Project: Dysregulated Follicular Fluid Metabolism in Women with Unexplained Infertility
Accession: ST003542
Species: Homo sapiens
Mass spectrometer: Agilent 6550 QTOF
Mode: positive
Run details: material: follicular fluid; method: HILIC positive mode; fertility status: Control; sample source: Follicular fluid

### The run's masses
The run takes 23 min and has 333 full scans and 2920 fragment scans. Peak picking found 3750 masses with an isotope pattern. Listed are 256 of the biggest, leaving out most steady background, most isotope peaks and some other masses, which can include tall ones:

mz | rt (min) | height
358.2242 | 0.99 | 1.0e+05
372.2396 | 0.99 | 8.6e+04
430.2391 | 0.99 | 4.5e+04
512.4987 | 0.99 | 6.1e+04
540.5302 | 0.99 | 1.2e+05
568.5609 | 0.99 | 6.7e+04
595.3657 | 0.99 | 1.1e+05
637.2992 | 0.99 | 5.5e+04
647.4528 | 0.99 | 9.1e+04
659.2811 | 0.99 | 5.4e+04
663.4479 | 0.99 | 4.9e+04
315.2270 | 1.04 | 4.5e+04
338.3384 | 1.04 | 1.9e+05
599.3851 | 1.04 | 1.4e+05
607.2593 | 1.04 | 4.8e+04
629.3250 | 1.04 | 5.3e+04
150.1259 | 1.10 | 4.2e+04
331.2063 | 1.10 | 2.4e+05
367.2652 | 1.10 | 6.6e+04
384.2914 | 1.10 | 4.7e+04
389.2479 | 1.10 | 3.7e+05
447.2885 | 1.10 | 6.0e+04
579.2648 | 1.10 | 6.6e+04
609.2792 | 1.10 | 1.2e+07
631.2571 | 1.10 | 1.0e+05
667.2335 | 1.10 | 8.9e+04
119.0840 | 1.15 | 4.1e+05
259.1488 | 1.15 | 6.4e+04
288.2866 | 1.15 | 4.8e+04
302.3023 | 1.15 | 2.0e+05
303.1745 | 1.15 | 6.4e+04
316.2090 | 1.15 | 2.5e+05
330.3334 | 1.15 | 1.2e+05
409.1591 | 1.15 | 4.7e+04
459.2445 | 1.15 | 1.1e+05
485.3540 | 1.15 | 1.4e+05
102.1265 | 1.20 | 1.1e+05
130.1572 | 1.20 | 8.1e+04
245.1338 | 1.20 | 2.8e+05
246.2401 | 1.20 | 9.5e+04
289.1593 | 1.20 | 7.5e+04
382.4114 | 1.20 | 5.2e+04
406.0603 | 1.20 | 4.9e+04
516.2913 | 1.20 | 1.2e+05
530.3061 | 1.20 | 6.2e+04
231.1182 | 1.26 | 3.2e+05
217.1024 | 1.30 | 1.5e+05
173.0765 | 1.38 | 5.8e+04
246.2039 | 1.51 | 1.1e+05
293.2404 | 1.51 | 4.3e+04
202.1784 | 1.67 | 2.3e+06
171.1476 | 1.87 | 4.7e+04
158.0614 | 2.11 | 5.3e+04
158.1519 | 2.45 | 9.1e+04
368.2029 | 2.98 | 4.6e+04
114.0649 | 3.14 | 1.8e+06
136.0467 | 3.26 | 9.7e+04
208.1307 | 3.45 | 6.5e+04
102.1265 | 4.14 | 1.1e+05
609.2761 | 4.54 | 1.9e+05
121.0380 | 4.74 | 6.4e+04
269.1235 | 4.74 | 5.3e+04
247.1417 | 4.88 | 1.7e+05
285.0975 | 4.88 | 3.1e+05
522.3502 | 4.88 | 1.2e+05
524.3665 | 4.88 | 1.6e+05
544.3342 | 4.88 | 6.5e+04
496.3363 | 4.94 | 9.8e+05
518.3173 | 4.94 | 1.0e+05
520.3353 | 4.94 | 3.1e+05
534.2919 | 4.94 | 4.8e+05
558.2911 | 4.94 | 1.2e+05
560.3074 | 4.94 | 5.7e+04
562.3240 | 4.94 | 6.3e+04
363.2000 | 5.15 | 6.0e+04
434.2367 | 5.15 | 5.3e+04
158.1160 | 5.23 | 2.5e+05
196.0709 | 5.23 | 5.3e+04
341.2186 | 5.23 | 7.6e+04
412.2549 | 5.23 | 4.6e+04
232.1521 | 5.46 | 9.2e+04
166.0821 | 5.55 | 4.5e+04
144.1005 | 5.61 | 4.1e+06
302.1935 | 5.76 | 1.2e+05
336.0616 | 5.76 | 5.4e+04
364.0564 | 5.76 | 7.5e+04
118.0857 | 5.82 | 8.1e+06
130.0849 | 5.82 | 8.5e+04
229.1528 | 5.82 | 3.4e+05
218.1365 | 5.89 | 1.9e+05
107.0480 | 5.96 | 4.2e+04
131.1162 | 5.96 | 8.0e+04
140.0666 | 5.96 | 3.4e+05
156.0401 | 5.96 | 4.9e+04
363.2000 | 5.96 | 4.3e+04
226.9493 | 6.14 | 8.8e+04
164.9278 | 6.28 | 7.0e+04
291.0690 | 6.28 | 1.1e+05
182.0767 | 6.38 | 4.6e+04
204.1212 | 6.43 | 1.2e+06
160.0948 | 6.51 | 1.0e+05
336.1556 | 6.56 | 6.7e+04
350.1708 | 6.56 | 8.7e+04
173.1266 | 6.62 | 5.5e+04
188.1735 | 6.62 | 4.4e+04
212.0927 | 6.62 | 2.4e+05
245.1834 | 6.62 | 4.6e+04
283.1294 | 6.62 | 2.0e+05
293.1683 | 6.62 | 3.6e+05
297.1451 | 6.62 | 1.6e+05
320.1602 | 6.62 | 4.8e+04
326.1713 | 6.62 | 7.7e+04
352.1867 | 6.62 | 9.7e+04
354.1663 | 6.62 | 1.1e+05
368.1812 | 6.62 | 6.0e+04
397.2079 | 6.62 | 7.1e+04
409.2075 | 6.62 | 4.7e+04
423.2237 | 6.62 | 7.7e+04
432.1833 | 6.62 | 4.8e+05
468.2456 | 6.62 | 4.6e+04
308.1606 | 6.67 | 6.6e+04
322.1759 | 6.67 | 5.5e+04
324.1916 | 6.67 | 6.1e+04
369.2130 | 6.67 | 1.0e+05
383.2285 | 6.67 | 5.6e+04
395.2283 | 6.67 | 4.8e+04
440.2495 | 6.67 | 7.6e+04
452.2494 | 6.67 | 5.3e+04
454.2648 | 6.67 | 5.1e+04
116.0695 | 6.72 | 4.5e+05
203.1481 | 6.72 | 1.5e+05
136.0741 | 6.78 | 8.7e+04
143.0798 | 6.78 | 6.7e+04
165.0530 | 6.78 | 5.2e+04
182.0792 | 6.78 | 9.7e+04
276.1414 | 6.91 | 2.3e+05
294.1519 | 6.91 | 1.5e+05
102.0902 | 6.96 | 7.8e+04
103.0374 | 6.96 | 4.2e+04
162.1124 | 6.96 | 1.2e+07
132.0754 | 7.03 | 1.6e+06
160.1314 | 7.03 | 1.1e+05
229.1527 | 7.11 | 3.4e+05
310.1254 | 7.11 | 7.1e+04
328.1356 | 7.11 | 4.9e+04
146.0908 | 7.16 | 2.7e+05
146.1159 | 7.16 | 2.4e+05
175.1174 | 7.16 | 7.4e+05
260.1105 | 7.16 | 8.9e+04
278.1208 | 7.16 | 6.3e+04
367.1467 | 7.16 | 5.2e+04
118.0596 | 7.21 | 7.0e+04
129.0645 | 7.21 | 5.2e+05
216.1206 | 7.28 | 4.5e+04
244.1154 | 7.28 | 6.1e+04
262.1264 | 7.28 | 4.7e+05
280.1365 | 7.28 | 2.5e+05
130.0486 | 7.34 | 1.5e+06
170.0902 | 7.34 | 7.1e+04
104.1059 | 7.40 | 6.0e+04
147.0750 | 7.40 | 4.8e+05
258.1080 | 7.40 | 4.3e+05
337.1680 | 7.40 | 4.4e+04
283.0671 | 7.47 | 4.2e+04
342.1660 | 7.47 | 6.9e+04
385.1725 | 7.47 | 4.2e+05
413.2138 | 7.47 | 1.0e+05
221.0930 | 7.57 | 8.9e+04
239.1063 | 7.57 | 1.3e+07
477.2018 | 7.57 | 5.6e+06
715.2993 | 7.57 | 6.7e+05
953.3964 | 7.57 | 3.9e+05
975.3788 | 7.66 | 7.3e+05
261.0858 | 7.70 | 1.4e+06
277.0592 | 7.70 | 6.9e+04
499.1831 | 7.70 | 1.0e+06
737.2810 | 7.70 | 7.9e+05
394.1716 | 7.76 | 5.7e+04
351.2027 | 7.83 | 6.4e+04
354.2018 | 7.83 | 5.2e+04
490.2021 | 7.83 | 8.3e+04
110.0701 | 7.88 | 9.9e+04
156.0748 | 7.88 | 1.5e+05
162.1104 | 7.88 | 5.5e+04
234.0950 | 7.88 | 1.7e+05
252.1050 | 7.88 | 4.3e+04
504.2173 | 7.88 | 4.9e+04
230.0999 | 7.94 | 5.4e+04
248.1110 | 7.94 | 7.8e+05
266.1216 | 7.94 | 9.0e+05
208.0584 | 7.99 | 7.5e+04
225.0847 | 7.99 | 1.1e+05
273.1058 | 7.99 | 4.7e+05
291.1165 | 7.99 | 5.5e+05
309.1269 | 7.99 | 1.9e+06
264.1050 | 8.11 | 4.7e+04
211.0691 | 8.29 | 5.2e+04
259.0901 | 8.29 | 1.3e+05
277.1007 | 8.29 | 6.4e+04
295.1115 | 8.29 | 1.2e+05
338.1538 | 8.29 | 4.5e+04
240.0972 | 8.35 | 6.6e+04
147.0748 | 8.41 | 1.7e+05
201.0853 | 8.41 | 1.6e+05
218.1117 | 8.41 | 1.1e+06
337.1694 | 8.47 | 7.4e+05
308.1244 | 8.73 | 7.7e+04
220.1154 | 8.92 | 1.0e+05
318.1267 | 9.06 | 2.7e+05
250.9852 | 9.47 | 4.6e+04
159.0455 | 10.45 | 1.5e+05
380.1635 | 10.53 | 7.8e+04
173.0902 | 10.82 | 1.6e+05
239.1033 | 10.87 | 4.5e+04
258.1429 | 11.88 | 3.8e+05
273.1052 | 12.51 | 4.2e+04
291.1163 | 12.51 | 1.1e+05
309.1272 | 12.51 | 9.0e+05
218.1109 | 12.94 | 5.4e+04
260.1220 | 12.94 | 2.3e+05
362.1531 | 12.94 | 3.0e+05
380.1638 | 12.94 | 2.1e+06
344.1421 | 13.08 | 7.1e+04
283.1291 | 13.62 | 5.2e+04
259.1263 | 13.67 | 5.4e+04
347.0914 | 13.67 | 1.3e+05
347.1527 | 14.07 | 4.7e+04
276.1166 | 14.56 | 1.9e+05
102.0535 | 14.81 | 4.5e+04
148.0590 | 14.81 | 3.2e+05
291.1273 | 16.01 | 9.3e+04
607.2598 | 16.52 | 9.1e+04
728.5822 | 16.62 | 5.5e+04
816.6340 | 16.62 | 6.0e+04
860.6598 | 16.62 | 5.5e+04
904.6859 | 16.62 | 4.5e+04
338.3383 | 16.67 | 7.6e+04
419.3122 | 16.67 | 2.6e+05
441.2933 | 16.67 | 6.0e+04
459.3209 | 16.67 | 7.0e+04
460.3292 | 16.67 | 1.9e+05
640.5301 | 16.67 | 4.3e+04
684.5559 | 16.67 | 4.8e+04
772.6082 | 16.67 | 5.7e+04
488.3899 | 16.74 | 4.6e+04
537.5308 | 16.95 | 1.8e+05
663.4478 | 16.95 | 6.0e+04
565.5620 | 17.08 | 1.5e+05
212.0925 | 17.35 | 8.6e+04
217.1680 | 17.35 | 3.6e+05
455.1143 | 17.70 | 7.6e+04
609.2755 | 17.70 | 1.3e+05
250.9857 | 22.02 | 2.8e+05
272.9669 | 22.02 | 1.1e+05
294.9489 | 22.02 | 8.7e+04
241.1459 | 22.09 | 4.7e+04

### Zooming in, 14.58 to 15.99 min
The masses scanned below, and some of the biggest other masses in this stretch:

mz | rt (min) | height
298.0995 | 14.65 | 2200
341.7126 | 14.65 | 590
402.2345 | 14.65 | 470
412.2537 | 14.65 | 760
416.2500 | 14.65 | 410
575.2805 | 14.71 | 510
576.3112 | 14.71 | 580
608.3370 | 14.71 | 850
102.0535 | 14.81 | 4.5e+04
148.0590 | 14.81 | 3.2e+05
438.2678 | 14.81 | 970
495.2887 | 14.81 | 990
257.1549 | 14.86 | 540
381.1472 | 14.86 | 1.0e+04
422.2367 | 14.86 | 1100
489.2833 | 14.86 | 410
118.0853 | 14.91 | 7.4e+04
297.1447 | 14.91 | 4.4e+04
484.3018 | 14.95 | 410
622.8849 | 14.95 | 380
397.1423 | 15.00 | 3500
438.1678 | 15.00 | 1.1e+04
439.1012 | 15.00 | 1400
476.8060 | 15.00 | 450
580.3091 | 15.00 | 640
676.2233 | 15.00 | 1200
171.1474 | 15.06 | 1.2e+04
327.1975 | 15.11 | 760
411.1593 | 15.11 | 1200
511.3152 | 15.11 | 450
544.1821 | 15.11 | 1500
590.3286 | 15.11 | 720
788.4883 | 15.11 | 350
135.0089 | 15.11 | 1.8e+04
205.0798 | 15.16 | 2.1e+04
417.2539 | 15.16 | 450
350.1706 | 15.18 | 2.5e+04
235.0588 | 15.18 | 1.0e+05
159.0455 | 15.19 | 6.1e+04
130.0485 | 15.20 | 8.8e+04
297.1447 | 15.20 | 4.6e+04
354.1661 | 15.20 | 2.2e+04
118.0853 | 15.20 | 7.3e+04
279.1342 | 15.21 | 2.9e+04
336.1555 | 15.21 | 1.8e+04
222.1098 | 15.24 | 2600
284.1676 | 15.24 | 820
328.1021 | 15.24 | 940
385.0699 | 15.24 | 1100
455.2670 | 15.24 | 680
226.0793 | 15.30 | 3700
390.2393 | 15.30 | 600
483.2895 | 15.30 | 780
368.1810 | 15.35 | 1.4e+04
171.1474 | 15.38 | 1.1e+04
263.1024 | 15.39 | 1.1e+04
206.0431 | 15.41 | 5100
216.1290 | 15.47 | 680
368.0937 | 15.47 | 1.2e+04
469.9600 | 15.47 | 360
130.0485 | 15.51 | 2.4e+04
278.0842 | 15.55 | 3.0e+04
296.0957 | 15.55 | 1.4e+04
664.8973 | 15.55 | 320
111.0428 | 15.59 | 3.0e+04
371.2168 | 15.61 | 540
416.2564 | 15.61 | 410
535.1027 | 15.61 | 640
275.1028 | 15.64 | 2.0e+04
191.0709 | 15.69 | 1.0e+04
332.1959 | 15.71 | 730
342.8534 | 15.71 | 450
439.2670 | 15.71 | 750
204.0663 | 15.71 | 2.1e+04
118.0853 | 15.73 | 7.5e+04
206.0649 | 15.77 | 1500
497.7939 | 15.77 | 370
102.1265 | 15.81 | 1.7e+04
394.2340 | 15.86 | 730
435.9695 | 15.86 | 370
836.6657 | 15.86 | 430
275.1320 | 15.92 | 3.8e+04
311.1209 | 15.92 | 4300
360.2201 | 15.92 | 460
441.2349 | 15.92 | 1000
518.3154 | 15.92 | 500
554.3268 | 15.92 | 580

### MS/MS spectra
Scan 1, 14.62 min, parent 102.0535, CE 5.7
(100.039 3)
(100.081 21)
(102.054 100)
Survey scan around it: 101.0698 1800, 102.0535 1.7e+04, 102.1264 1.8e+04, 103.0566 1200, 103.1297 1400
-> The ion is C4H8NO2+. May be an in-source fragment. The spectrum may be mixed.

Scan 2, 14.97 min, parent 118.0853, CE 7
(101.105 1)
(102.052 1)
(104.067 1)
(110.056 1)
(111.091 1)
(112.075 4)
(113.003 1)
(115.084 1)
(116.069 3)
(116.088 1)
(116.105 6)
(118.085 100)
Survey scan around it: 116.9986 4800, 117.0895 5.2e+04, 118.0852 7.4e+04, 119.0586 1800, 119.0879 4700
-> The ion is C5H12NO2+. A better scan would help confirm this.

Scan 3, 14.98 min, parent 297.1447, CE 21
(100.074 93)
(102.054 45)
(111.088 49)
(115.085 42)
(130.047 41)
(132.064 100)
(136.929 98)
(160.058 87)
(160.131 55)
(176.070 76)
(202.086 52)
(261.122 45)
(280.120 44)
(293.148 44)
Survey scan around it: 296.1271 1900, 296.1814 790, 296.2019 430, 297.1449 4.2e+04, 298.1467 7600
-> Small ions: 132.064 C5H10NO3+, 115.085 C5H11N2O+, 102.054 C4H8NO2+. Formula: undetermined. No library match.

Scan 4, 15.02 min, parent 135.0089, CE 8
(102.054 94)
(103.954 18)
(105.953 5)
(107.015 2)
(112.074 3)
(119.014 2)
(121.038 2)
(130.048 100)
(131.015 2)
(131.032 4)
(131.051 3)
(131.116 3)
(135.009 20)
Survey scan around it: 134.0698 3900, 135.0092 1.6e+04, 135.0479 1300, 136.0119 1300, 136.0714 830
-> Formula: undetermined. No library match.

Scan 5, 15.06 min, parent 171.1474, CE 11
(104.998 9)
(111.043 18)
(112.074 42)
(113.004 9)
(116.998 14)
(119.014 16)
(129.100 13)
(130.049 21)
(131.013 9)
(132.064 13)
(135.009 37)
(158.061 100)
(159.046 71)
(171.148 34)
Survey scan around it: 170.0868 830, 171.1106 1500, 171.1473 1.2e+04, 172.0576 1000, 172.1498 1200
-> Neutral losses: C3H6 to 129.100, C3H9N to 112.074. Formula: undetermined. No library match.

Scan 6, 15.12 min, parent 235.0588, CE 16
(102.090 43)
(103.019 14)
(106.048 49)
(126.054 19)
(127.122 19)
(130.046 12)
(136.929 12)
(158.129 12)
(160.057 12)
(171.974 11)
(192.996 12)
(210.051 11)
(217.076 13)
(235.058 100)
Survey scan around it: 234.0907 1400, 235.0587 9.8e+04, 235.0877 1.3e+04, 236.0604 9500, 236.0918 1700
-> Small ions: 126.054 C6H8NO2+, 106.048 C3H8NO3+. Formula: undetermined. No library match.

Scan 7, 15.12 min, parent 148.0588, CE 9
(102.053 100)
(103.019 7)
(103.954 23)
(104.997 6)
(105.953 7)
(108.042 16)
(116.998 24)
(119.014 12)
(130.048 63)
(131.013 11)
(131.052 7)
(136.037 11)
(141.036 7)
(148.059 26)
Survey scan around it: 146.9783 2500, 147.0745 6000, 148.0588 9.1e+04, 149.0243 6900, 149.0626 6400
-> [M+H]+ of C5H9NO4; best candidate, uncertain: glutamic acid, NC(CCC(=O)O)C(=O)O. Confidence 0.67. Likely class: Carboxylic acids and derivatives. A better scan would help confirm this.
Possible structures for C5H9NO4 [M+H]+ (probability): 67% glutamic acid, NC(CCC(=O)O)C(=O)O; 33% other
Peaks: 148.059 precursor; 130.048 C5H8NO3+ loss of H2O; 102.053 C4H8NO2+ loss of CH2O2

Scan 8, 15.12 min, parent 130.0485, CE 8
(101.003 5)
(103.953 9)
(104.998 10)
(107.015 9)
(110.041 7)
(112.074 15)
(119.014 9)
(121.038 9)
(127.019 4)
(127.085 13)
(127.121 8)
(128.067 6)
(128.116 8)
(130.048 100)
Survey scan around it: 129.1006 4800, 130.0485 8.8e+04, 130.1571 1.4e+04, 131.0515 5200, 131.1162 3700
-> Tentative composition C5H8NO3+. A better scan would help confirm this.

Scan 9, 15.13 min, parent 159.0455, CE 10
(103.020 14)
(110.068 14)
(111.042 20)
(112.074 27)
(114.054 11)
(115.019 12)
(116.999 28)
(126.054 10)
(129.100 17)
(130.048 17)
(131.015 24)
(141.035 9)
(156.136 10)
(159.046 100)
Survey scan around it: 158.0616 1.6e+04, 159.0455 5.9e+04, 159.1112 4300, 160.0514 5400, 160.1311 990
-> Neutral losses: H2O to 141.035, C2H4 to 131.015, C3H6 to 116.999, CH4S to 111.042. Formula: undetermined. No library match.

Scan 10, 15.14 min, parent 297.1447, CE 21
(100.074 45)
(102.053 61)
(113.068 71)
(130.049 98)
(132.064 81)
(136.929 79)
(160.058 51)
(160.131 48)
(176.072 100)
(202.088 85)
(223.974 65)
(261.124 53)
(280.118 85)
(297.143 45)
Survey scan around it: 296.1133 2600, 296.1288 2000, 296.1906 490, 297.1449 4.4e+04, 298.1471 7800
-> Neutral losses: NH3 to 280.118, 2 H2O to 261.124. Small ions: 132.064 C5H10NO3+, 130.049 C5H8NO3+. Ranked ion formulas (unconfirmed): C11H25N2O5S+, score 0.24. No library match.

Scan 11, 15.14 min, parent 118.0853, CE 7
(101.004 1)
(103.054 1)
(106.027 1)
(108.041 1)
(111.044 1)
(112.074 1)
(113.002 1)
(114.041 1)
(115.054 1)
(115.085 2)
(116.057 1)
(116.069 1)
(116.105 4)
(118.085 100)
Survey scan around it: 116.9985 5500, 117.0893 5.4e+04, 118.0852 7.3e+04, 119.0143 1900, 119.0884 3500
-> Tentative composition C5H12NO2+.

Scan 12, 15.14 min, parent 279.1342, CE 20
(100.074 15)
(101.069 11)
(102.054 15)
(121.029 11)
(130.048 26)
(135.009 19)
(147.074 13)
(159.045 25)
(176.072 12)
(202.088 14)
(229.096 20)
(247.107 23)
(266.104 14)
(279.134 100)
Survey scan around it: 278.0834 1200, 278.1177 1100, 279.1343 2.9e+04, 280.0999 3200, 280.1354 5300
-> Neutral losses: CH4O to 247.107. Small ions: 130.048 C5H8NO3+, 102.054 C4H8NO2+, 101.069 C4H9N2O+. Formula: undetermined. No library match.

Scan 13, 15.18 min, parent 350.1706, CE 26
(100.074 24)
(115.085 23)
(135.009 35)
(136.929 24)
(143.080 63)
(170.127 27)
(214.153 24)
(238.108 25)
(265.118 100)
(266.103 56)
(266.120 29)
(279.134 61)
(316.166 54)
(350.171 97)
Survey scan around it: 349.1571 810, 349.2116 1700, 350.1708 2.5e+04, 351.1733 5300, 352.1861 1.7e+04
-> Small ions: 143.080 C6H11N2O2+, 115.085 C5H11N2O+. Formula: undetermined. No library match.

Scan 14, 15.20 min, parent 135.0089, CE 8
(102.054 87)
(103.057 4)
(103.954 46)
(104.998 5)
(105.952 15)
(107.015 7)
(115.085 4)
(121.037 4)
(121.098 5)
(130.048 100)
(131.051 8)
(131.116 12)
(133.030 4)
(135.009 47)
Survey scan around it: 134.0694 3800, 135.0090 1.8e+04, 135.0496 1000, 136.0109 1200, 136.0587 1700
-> Formula: undetermined. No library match.

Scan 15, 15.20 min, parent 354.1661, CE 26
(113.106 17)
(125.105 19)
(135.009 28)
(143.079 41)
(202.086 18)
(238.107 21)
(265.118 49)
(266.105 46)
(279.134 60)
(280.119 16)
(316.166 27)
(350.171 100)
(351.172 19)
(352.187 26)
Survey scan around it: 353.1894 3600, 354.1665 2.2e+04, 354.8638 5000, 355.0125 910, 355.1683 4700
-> Neutral losses: C2H5NO2 to 279.134. Small ions: 113.106 C6H13N2+. Formula: undetermined. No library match.

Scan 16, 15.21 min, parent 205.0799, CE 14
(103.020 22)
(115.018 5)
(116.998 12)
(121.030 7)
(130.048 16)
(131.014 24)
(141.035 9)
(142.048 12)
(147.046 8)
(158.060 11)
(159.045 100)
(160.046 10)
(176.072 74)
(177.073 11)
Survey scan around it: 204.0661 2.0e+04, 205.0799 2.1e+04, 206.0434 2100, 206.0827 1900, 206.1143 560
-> Neutral losses: C2H5NO2 to 130.048. Small ions: 142.048 C6H8NO3+, 130.048 C5H8NO3+. Formula: undetermined. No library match.

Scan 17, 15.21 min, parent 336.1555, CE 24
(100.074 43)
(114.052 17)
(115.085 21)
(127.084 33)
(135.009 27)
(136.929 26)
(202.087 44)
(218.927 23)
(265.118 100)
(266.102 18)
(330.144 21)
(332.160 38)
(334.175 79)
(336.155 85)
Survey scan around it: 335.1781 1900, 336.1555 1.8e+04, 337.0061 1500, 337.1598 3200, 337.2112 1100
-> Small ions: 115.085 C5H11N2O+. Formula: undetermined. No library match.

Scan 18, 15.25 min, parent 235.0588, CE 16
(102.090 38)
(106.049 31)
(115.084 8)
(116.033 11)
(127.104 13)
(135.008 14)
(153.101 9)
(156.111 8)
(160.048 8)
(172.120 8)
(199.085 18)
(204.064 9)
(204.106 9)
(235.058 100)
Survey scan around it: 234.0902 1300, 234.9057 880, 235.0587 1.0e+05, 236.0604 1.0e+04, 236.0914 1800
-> Small ions: 116.033 C4H6NO3+, 106.049 C3H8NO3+. Formula: undetermined. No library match.

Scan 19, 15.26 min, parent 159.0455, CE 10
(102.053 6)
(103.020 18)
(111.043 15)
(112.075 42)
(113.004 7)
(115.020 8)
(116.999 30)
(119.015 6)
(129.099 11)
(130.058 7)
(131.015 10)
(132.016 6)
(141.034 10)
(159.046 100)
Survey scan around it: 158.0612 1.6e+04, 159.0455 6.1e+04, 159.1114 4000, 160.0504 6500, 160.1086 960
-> Neutral losses: H2O to 141.034, C2H4 to 131.015, C3H6 to 116.999, CH4S to 111.043. Small ions: 112.075 C6H10NO+. Formula: undetermined. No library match.

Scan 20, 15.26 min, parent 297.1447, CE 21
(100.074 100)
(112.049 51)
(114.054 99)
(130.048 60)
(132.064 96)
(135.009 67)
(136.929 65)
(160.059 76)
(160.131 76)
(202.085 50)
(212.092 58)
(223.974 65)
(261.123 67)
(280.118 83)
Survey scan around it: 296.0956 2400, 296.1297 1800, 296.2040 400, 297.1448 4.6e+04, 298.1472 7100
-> Neutral losses: NH3 to 280.118, 2 H2O to 261.123. Small ions: 132.064 C5H10NO3+, 130.048 C5H8NO3+, 114.054 C5H8NO2+, 112.049 C4H6N3O+. Formula: undetermined. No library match.

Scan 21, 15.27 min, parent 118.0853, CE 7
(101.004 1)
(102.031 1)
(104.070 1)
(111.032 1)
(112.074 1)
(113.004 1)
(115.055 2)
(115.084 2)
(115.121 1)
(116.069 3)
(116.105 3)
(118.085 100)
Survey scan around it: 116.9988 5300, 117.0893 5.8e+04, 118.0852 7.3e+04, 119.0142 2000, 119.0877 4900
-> The ion is C5H12NO2+. A better scan would help confirm this.

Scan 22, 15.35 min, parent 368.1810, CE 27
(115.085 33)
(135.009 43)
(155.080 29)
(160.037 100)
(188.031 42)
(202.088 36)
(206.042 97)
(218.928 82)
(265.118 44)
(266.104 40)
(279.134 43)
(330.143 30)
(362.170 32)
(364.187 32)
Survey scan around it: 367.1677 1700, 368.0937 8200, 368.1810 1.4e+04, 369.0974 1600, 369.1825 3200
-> Small ions: 115.085 C5H11N2O+. Formula: undetermined. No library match.

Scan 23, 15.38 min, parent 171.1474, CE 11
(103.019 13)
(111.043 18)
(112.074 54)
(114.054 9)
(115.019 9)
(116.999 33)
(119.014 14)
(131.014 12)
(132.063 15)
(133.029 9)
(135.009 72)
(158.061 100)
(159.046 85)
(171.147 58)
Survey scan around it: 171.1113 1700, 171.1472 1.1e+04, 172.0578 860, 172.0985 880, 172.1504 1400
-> Neutral losses: C3H9N to 112.074. Formula: undetermined. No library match.

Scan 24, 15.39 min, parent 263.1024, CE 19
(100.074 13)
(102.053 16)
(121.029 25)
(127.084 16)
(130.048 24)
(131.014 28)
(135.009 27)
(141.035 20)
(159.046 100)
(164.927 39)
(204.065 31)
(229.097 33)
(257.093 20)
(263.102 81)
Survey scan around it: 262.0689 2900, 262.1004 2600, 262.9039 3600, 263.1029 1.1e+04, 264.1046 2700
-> Formula: undetermined. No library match.

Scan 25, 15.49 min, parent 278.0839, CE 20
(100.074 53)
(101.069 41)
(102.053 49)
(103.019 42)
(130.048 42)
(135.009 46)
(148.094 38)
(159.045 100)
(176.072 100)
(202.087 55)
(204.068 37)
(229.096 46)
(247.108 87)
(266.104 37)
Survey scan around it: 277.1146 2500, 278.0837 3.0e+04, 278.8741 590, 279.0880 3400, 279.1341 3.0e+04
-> Neutral losses: C6H8O6 to 102.053. Small ions: 130.048 C5H8NO3+, 102.053 C4H8NO2+, 101.069 C4H9N2O+. Formula: undetermined. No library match.

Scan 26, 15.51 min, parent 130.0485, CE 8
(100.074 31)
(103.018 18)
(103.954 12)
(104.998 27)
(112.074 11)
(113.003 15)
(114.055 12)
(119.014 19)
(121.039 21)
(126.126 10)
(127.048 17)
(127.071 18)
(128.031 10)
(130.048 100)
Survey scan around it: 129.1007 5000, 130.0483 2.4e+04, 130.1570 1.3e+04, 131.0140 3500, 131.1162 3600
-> Tentative composition C5H8NO3+.

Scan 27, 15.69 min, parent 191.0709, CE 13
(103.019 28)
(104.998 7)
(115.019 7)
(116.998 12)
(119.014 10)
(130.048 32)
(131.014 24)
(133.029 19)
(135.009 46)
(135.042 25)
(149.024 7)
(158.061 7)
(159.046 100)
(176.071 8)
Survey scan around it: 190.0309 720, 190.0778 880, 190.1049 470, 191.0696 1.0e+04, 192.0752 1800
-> Reads as iron adduct ion (FeC7H19O2+). Confidence 0.67.

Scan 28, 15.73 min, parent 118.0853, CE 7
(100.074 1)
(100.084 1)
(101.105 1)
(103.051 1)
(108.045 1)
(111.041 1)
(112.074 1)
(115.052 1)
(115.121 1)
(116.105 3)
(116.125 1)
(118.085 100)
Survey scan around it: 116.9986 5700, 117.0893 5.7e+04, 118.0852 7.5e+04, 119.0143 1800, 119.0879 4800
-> Tentative composition C5H12NO2+.

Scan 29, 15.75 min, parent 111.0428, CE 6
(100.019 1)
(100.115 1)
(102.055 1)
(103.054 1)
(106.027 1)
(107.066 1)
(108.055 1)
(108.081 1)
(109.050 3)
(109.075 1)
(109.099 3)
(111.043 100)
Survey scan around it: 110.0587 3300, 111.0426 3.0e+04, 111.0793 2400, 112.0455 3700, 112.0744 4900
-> Tentative composition C6H7O2+. May be an in-source fragment.

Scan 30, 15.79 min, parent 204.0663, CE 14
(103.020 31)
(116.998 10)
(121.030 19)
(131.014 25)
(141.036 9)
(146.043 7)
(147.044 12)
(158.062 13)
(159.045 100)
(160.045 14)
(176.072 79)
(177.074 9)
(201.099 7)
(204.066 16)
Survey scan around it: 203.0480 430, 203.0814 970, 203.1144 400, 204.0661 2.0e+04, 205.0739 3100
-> Neutral losses: CO to 176.072, CH3NO to 159.045, CH2O2 to 158.062. Ranked ion formulas (unconfirmed): C8H14NO3S+, score 0.50. Assuming C8H14NO3S+: peaks explained: 176.072 C7H14NO2S+, 159.045 C7H11O2S+, 158.062 C7H12NOS+, 141.036 C7H9OS+, 103.020 C4H7OS+. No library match.

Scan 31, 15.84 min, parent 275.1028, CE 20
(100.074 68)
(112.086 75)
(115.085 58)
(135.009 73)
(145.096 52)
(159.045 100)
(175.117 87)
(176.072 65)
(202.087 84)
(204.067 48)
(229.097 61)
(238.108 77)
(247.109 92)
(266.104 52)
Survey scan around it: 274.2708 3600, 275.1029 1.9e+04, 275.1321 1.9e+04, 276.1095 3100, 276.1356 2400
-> Neutral losses: CO to 247.109, CH2O2 to 229.097. Small ions: 145.096 C6H13N2O2+, 115.085 C5H11N2O+. Formula: undetermined. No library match. The spectrum may be mixed.

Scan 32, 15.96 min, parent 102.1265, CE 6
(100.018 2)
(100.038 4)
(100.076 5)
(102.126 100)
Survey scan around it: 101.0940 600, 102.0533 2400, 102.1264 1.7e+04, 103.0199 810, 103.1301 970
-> Tentative composition C6H16N+. May be an in-source fragment.

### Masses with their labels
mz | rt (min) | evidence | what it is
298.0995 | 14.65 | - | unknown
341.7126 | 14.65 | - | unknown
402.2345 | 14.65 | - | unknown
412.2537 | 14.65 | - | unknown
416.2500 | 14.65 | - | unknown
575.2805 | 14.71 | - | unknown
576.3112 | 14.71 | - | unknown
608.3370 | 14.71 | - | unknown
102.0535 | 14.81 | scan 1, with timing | C4H8NO2+, probably an in-source fragment of the molecule that gives 148.0590 (tentatively glutamic acid)
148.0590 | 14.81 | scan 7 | tentatively glutamic acid, C5H9NO4 [M+H]+
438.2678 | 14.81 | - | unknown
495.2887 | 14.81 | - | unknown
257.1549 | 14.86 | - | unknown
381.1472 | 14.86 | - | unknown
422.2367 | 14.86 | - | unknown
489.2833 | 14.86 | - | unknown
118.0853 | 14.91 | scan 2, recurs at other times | probably C5H12NO2+ (perhaps background, or a peak's tail)
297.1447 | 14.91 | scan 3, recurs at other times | unknown (perhaps background, or a peak's tail)
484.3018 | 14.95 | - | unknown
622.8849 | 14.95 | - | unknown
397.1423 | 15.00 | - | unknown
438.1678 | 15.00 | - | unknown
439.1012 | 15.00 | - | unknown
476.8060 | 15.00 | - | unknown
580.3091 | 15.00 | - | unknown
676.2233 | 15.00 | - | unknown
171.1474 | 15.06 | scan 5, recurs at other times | unknown (perhaps background, or a peak's tail)
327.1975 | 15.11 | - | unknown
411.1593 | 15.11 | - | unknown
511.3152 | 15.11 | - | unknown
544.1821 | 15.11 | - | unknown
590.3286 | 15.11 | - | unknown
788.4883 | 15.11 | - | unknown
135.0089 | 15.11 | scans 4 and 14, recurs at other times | unknown (perhaps background, or a peak's tail)
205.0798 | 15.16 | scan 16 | unknown
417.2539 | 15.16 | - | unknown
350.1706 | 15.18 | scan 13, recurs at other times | unknown (perhaps background, or a peak's tail)
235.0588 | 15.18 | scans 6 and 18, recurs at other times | unknown (perhaps background, or a peak's tail)
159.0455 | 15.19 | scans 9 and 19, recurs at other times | unknown (perhaps background, or a peak's tail)
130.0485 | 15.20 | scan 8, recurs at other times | tentatively C5H8NO3+ (perhaps background, or a peak's tail)
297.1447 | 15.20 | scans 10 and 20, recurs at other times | unknown (perhaps background, or a peak's tail)
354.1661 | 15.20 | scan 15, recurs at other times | unknown (perhaps background, or a peak's tail)
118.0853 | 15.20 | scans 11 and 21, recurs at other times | tentatively C5H12NO2+ (perhaps background, or a peak's tail)
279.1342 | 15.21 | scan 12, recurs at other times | unknown (perhaps background, or a peak's tail)
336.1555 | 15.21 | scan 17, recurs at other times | unknown (perhaps background, or a peak's tail)
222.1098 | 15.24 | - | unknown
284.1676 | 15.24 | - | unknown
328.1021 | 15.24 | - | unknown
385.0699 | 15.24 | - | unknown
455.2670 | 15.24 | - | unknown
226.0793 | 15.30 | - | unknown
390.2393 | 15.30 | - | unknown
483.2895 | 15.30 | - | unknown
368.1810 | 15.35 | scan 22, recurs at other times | unknown (perhaps background, or a peak's tail)
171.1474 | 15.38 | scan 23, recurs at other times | unknown (perhaps background, or a peak's tail)
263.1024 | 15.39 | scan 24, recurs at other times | unknown (perhaps background, or a peak's tail)
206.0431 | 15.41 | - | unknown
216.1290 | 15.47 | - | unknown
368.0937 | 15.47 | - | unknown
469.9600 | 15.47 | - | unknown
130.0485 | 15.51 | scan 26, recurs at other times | tentatively C5H8NO3+ (perhaps background, or a peak's tail)
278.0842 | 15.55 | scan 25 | unknown
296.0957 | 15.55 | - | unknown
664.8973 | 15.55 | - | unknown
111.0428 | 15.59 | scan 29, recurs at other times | tentatively C6H7O2+ (perhaps background, or a peak's tail)
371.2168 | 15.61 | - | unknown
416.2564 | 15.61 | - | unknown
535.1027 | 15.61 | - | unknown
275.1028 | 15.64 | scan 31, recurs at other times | unknown (perhaps background, or a peak's tail)
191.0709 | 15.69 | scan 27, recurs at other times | probably an iron adduct ion (perhaps background, or a peak's tail)
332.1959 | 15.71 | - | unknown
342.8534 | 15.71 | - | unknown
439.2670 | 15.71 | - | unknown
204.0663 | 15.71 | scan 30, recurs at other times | unknown (perhaps background, or a peak's tail)
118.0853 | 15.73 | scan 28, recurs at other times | tentatively C5H12NO2+ (perhaps background, or a peak's tail)
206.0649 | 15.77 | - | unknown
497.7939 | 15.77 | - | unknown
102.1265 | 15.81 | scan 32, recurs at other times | tentatively C6H16N+ (perhaps background, or a peak's tail)
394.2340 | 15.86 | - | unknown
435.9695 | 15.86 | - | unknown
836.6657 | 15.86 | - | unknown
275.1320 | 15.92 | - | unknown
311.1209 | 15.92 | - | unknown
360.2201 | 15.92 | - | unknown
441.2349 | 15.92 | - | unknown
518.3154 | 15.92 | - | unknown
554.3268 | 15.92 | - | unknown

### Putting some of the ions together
- At 14.81 min, 2 masses probably come from one molecule, tentatively glutamic acid (C5H9NO4): 148.0590 [M+H]+ and 102.0535 fragment.